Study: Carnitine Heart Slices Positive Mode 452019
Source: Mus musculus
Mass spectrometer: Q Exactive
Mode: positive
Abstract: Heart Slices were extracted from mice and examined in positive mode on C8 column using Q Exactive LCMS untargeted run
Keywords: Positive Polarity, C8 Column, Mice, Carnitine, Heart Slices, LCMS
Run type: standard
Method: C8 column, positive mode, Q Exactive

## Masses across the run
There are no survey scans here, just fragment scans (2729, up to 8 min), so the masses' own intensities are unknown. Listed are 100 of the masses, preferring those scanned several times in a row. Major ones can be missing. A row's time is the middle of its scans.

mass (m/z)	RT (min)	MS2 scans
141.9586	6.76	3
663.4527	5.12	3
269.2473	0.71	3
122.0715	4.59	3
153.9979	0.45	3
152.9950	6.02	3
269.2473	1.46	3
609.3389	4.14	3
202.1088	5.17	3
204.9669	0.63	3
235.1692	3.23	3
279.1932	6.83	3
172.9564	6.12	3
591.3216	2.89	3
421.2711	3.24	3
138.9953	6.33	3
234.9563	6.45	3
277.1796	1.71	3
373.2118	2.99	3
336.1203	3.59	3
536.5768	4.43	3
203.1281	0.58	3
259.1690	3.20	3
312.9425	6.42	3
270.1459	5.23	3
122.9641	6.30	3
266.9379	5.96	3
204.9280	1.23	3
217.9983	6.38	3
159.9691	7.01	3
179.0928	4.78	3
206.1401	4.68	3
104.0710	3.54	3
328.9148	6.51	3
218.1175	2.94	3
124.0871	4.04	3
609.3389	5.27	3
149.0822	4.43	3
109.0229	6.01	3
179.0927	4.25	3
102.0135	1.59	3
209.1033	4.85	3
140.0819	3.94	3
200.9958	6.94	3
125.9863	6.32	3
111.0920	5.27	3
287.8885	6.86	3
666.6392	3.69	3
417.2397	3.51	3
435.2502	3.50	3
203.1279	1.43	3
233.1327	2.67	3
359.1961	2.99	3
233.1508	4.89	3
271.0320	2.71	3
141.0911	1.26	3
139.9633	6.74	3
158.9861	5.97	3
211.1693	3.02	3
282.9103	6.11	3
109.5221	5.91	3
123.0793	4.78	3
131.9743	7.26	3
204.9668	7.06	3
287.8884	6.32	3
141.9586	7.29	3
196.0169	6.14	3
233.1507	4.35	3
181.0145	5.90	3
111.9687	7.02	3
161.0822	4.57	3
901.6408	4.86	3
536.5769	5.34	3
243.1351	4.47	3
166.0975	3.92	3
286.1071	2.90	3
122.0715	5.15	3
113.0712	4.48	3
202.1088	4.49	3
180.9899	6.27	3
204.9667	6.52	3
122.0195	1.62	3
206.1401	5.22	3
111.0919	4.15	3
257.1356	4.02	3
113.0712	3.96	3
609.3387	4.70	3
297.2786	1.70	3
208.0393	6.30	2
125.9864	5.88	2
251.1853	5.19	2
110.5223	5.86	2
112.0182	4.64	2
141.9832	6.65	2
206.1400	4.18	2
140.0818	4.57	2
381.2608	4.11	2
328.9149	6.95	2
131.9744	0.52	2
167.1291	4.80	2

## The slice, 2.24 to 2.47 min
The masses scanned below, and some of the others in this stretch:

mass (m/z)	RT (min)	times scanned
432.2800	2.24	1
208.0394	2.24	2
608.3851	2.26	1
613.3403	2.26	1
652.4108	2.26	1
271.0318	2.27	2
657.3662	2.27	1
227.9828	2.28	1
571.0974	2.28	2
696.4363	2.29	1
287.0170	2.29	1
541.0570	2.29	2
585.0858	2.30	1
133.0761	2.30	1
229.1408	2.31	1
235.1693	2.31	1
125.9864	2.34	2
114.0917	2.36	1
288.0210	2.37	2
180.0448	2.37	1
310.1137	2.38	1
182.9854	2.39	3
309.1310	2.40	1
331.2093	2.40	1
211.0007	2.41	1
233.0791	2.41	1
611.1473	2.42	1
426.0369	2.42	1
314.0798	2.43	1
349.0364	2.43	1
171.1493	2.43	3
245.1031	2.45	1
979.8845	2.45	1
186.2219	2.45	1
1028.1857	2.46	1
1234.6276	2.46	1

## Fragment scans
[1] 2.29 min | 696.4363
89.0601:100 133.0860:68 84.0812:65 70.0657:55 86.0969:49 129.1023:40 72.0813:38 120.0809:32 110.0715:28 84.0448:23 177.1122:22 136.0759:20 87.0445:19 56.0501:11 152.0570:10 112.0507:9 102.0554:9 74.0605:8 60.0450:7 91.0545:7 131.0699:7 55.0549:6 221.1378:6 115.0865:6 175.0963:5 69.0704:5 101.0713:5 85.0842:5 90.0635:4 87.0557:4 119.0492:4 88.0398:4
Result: Best ion formula, uncertain: C30H66NO16+. Estimated probability 0.67.
Peak formulas, by exact mass: 221.1378 C10H21O5+ | 177.1122 C8H17O4+ | 175.0963 C8H15O4+ | 133.0860 C6H13O3+ | 131.0699 C6H11O3+ | 119.0492 C8H7O+ | 91.0545 C7H7+ | 89.0601 C4H9O2+ | 87.0445 C4H7O2+ | 69.0704 C5H9+ | 55.0549 C4H7+

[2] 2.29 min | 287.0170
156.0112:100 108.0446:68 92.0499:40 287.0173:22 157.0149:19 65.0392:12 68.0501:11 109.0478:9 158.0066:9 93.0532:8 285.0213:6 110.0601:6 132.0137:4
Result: By mass alone: 110.0601 C6H8NO+, 108.0446 C6H6NO+.

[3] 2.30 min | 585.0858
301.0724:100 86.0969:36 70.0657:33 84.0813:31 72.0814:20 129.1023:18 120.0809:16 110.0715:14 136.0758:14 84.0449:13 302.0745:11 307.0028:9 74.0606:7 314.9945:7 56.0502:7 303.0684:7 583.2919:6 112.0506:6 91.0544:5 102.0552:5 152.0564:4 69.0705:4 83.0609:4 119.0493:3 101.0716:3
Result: By mass alone: 136.0758 C8H10NO+, 129.1023 C6H13N2O+, 120.0809 C8H10N+, 112.0506 C4H6N3O+, 110.0715 C5H8N3+, 86.0969 C5H12N+, 84.0813 C5H10N+, 84.0449 C4H6NO+. Often a marker: 120.0809 (phenylalanine immonium), 86.0969 (leucine or isoleucine immonium), 84.0813 (lysine or pipecolate immonium); isomers are possible.

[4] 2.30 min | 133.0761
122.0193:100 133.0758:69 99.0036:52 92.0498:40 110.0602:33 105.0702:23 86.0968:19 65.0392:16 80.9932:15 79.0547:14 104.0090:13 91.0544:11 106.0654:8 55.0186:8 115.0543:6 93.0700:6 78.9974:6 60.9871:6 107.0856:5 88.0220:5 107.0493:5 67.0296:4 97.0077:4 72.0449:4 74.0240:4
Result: Best ion formula, uncertain: C8H9N2+. This spectrum alone may not be enough to confirm it. Much of the strong signal is not assigned to this ion.

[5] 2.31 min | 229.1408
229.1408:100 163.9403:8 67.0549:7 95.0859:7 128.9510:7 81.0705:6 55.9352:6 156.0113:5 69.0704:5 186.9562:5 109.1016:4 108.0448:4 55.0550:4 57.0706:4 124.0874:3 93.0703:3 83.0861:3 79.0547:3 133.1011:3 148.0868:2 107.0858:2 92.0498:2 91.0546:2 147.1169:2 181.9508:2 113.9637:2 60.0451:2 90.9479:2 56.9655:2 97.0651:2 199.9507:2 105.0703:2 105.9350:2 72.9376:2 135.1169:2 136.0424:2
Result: Ion C10H22NaO4+, likely [M+Na]+ of C10H22O4; structure open. Another ion of the same compound would help confirm this. Estimated probability 0.73.
Peak formulas, by exact mass: 229.1408 C10H22NaO4+ precursor | 135.1169 C10H15+ | 133.1011 C10H13+ | 109.1016 C8H13+ | 107.0858 C8H11+ | 105.0703 C8H9+ | 97.0651 C6H9O+ | 95.0859 C7H11+ | 93.0703 C7H9+ | 91.0546 C7H7+ | 83.0861 C6H11+ | 81.0705 C6H9+ | 79.0547 C6H7+ | 69.0704 C5H9+ | 67.0549 C5H7+ | 57.0706 C4H9+ | 55.0550 C4H7+

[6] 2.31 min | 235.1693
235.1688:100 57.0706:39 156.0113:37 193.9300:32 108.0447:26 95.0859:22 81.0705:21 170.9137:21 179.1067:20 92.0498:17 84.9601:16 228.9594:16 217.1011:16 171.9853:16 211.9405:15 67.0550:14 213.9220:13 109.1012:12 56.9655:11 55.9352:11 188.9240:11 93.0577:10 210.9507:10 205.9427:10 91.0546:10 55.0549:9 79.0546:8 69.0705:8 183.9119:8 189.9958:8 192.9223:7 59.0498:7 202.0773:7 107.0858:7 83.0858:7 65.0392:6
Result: The ion is C15H23O2+. Much of the strong signal is not assigned to this ion.

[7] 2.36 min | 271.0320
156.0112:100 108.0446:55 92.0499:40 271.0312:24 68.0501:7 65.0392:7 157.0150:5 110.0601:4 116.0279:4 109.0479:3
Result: [M+H]+, C9H10N4O2S2, O=S(=O)(Nc1nnc(C)s1)c1ccc(N)cc1, sulfamethizole [level 2]. Compound class: Benzene and substituted derivatives.
Peak formulas, by exact mass: 271.0312 C9H11N4O2S2+ precursor | 156.0112 C6H6NO2S+ from *S(=O)(=O)c1ccc(N)cc1 | 116.0279 C3H6N3S+ | 110.0601 C6H8NO+ | 108.0446 C6H6NO+ | 92.0499 C6H6N+ from *c1ccc(N)cc1 | 65.0392 C5H5+

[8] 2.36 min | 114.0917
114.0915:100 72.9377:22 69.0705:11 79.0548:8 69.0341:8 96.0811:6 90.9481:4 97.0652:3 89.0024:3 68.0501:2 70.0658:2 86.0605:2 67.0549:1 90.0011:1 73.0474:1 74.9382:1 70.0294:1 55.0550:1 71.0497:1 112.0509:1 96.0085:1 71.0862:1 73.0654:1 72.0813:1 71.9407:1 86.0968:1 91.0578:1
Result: Ion C6H12NO+, likely [M+H]+ of C6H11NO; structure open. Estimated probability 0.70.
Candidates for C6H11NO [M+H]+, with the chance of each: 0.16 Caprolactam, OC1=NCCCCC1 | 0.84 none of these
Peak formulas, by exact mass: 114.0915 C6H12NO+ precursor | 97.0652 C6H9O+ loss of NH3 | 96.0811 C6H10N+ loss of H2O | 86.0605 C4H8NO+ loss of C2H4 | 79.0548 C6H7+ loss of H2O + NH3 | 71.0862 C5H11+ loss of HNCO | 71.0497 C4H7O+ loss of C2H5N | 70.0658 C4H8N+ loss of C2H4O | 70.0294 C3H4NO+ loss of C3H8 | 69.0705 C5H9+ loss of CH3NO | 69.0341 C4H5O+ loss of C2H7N | 68.0501 C4H6N+ loss of C2H6O | 67.0549 C5H7+ loss of CH5NO | 55.0550 C4H7+ loss of C2H5NO

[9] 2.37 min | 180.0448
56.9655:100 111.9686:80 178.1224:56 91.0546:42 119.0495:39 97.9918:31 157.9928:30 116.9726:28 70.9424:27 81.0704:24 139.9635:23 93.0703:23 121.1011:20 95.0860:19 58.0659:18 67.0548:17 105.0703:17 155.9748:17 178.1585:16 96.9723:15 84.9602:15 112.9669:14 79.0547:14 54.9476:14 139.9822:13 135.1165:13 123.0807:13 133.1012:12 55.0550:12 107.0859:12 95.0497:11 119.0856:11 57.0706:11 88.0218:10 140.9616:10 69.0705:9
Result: By mass alone: 105.0703 C8H9+.

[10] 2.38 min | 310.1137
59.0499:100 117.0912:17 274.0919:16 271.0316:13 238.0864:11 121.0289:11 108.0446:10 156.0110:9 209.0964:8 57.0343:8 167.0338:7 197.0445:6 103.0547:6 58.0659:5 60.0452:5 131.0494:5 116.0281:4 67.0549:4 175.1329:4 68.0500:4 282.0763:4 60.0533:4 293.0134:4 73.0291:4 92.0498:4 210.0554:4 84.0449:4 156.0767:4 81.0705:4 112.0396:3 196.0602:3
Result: Tentatively N-acetylneuraminate, CC(=O)NC1C(O)CC(O)(C(=O)O)OC1C(O)C(O)CO or a related isomer (C11H19NO9, [M+H]+). Estimated probability 0.70. Likely class: Organooxygen compounds.
Candidates for C11H19NO9 [M+H]+, with the chance of each: 0.36 N-acetylneuraminate, CC(=O)NC1C(O)CC(O)(C(=O)O)OC1C(O)C(O)CO | 0.16 Aceneuramic acid, CC(=O)NC(C(O)CC(=O)C(=O)O)C(O)C(O)C(O)CO | 0.07 CC(=O)NC(C(O)C(O)CO)C1OC(O)(C(=O)O)CC1O | 0.07 CC(=O)NC1C(O)CC2(OC1C(O)C(O)CO)OC2(O)O | 0.05 CC(=O)NC1C(O)CC(O)(C(=O)O)OC(C(O)CO)C1O | 0.29 none of these
Peak formulas, by exact mass: 274.0919 C11H16NO7+ loss of 2 H2O | 197.0445 C9H9O5+ | 175.1329 C9H19O3+ | 167.0338 C8H7O4+ | 131.0494 C9H7O+ | 121.0289 C7H5O2+ | 117.0912 C6H13O2+ | 108.0446 C6H6NO+ | 103.0547 C8H7+ | 68.0500 C4H6N+ | 67.0549 C5H7+ | 60.0452 C2H6NO+ | 59.0499 C3H7O+ | 58.0659 C3H8N+ | 57.0343 C3H5O+

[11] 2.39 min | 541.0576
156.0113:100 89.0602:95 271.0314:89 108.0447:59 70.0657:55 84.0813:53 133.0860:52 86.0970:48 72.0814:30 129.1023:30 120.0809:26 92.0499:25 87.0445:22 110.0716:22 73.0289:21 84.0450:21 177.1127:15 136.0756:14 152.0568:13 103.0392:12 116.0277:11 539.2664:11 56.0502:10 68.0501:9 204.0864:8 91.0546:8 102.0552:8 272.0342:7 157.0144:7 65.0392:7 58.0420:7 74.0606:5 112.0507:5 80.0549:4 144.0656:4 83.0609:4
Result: Comes out with scan 7, and together they fit one molecule, C9H10N4O2S2, as [M+H]+ there and [2M+H]+ here. Going by this scan only: The ion at 271.0314 would be the monomer if this is a proton-bound dimer. By mass alone: 136.0756 C8H10NO+, 133.0860 C6H13O3+, 129.1023 C6H13N2O+, 120.0809 C8H10N+, 110.0716 C5H8N3+, 108.0447 C6H6NO+, 103.0392 C4H7O3+, 102.0552 C4H8NO2+, 92.0499 C6H6N+, 91.0546 C7H7+, 89.0602 C4H9O2+, 87.0445 C4H7O2+, 86.0970 C5H12N+, 84.0813 C5H10N+, 73.0289 C3H5O2+. Often a marker: 133.0860 (polyethylene glycol unit), 120.0809 (phenylalanine immonium), 110.0716 (histidine immonium); isomers are possible.

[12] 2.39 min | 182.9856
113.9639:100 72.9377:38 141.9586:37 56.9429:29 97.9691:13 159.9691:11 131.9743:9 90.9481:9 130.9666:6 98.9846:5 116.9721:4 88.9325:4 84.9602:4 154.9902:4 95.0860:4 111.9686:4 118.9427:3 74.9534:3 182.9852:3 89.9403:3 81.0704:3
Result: Reads as inorganic or metal-containing ion. Estimated probability 0.80.

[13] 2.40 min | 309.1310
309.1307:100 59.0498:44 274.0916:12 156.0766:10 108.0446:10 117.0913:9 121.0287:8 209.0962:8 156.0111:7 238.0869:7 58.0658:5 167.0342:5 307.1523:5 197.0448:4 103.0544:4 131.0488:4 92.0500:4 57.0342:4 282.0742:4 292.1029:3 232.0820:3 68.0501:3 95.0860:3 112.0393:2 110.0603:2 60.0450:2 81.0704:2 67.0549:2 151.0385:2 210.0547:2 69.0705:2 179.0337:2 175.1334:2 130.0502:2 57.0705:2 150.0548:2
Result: By mass alone: 156.0766 C6H10N3O2+, 131.0488 C9H7O+, 117.0913 C6H13O2+, 112.0393 C5H6NO2+, 110.0603 C6H8NO+, 108.0446 C6H6NO+, 103.0544 C8H7+, 95.0860 C7H11+, 92.0500 C6H6N+, 81.0704 C6H9+.

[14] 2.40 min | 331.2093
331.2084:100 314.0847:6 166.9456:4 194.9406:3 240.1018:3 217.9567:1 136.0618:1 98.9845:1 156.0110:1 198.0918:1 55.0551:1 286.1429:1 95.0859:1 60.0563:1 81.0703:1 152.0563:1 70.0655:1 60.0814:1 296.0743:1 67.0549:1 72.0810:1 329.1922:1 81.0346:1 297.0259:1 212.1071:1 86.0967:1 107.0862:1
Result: By mass alone: 95.0859 C7H11+, 86.0967 C5H12N+, 81.0703 C6H9+, 72.0810 C4H10N+, 70.0655 C4H8N+.

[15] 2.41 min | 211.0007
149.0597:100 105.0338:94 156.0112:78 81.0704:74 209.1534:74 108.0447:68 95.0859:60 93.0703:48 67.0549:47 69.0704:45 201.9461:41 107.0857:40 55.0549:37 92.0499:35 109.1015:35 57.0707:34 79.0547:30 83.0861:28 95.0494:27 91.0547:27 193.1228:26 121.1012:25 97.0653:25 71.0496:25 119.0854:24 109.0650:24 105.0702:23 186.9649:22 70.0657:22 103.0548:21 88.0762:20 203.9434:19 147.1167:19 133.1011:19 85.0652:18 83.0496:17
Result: By mass alone: 71.0496 C4H7O+.

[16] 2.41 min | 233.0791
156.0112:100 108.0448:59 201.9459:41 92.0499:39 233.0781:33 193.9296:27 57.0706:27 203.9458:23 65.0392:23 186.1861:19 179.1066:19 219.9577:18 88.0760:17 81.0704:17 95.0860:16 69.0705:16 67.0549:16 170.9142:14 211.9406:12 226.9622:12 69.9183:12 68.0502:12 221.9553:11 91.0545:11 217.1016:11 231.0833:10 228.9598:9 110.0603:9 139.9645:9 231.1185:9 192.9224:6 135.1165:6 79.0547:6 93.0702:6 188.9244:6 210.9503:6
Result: Best ion formula, uncertain: C11H14NaO4+. This scan alone may not settle the call. Much of the strong signal is not assigned to this ion.

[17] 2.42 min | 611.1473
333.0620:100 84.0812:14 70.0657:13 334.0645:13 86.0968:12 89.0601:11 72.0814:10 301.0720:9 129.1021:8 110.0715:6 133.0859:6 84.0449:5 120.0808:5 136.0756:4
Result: By mass alone: 133.0859 C6H13O3+, 129.1021 C6H13N2O+, 110.0715 C5H8N3+, 89.0601 C4H9O2+, 86.0968 C5H12N+, 84.0812 C5H10N+, 70.0657 C4H8N+.

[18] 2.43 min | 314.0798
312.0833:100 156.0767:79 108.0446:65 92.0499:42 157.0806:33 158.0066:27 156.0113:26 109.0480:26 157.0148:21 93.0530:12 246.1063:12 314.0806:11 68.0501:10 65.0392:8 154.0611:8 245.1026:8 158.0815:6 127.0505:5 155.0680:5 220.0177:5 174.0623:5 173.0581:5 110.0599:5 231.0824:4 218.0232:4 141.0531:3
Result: By mass alone: 156.0767 C6H10N3O2+, 154.0611 C6H8N3O2+, 127.0505 C5H7N2O2+, 108.0446 C6H6NO+, 92.0499 C6H6N+.

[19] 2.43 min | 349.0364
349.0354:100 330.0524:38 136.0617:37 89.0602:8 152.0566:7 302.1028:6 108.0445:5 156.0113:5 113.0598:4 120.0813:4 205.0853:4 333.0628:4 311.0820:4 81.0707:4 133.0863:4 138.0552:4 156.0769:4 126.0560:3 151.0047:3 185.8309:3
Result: Best ion formula, uncertain: C12H14KN4O4S+. This scan alone may not settle the call.

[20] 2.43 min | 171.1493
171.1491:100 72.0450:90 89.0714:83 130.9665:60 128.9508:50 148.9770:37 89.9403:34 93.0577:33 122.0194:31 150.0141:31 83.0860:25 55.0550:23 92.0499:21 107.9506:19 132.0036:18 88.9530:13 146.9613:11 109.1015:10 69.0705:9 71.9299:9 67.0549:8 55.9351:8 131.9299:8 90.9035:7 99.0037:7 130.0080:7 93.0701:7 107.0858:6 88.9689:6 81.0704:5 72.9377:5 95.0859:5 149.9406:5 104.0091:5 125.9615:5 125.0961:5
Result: Tentatively 3-Cyclohexyl-1,1-dimethylurea, CN(C)C(=O)NC1CCCCC1 or a related isomer (C9H18N2O, [M+H]+).

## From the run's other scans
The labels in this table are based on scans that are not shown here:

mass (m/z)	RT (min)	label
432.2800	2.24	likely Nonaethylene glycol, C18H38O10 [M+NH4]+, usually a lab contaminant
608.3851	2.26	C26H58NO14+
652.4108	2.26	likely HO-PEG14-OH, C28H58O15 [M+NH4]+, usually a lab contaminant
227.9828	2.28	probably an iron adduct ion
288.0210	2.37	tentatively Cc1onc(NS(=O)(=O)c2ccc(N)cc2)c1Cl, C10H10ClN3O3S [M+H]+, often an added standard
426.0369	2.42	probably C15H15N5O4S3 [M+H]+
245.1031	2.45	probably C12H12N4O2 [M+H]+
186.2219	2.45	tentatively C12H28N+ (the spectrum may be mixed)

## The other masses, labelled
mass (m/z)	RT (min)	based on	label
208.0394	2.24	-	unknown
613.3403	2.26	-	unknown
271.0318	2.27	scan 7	putatively sulfamethizole, C9H10N4O2S2 [M+H]+, often an added standard
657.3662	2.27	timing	probably [M+Na]+ of the molecule that gives 652.4108 (likely HO-PEG14-OH), usually a lab contaminant
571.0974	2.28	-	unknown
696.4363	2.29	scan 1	tentatively C30H66NO16+
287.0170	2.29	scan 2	unknown
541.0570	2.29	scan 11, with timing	probably [2M+H]+ of the molecule that gives 271.0318 (putatively sulfamethizole), often an added standard
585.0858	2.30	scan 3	unknown
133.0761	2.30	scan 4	tentatively C8H9N2+ (the spectrum may be mixed)
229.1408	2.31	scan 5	probably C10H22O4 [M+Na]+
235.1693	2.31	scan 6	probably C15H23O2+ (the spectrum may be mixed)
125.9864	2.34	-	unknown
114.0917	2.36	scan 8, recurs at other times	probably C6H11NO [M+H]+ (perhaps background, or a peak's tail)
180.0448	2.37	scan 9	unknown
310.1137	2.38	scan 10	tentatively N-acetylneuraminate or an isomer, C11H19NO9 [M+H]+
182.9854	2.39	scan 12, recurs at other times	probably an inorganic or metal-containing ion (perhaps background, or a peak's tail)
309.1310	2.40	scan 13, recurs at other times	unknown (perhaps background, or a peak's tail)
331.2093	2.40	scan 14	unknown
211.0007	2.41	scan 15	unknown
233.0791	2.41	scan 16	tentatively C11H14NaO4+ (the spectrum may be mixed)
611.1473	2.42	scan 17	unknown
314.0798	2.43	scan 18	unknown
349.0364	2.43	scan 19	tentatively C12H14KN4O4S+
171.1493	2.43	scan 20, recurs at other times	tentatively 3-Cyclohexyl-1,1-dimethylurea or an isomer, C9H18N2O [M+H]+ (perhaps background, or a peak's tail)
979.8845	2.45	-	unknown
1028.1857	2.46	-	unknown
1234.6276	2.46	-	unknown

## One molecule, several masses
- At 2.26 min, 2 masses probably come from one molecule, likely HO-PEG14-OH (C28H58O15), usually a lab contaminant: 652.4108 [M+NH4]+ and 657.3662 [M+Na]+.
- At 2.27 min, 2 masses probably come from one molecule, putatively sulfamethizole (C9H10N4O2S2), often an added standard: 271.0318 [M+H]+ and 541.0570 [2M+H]+.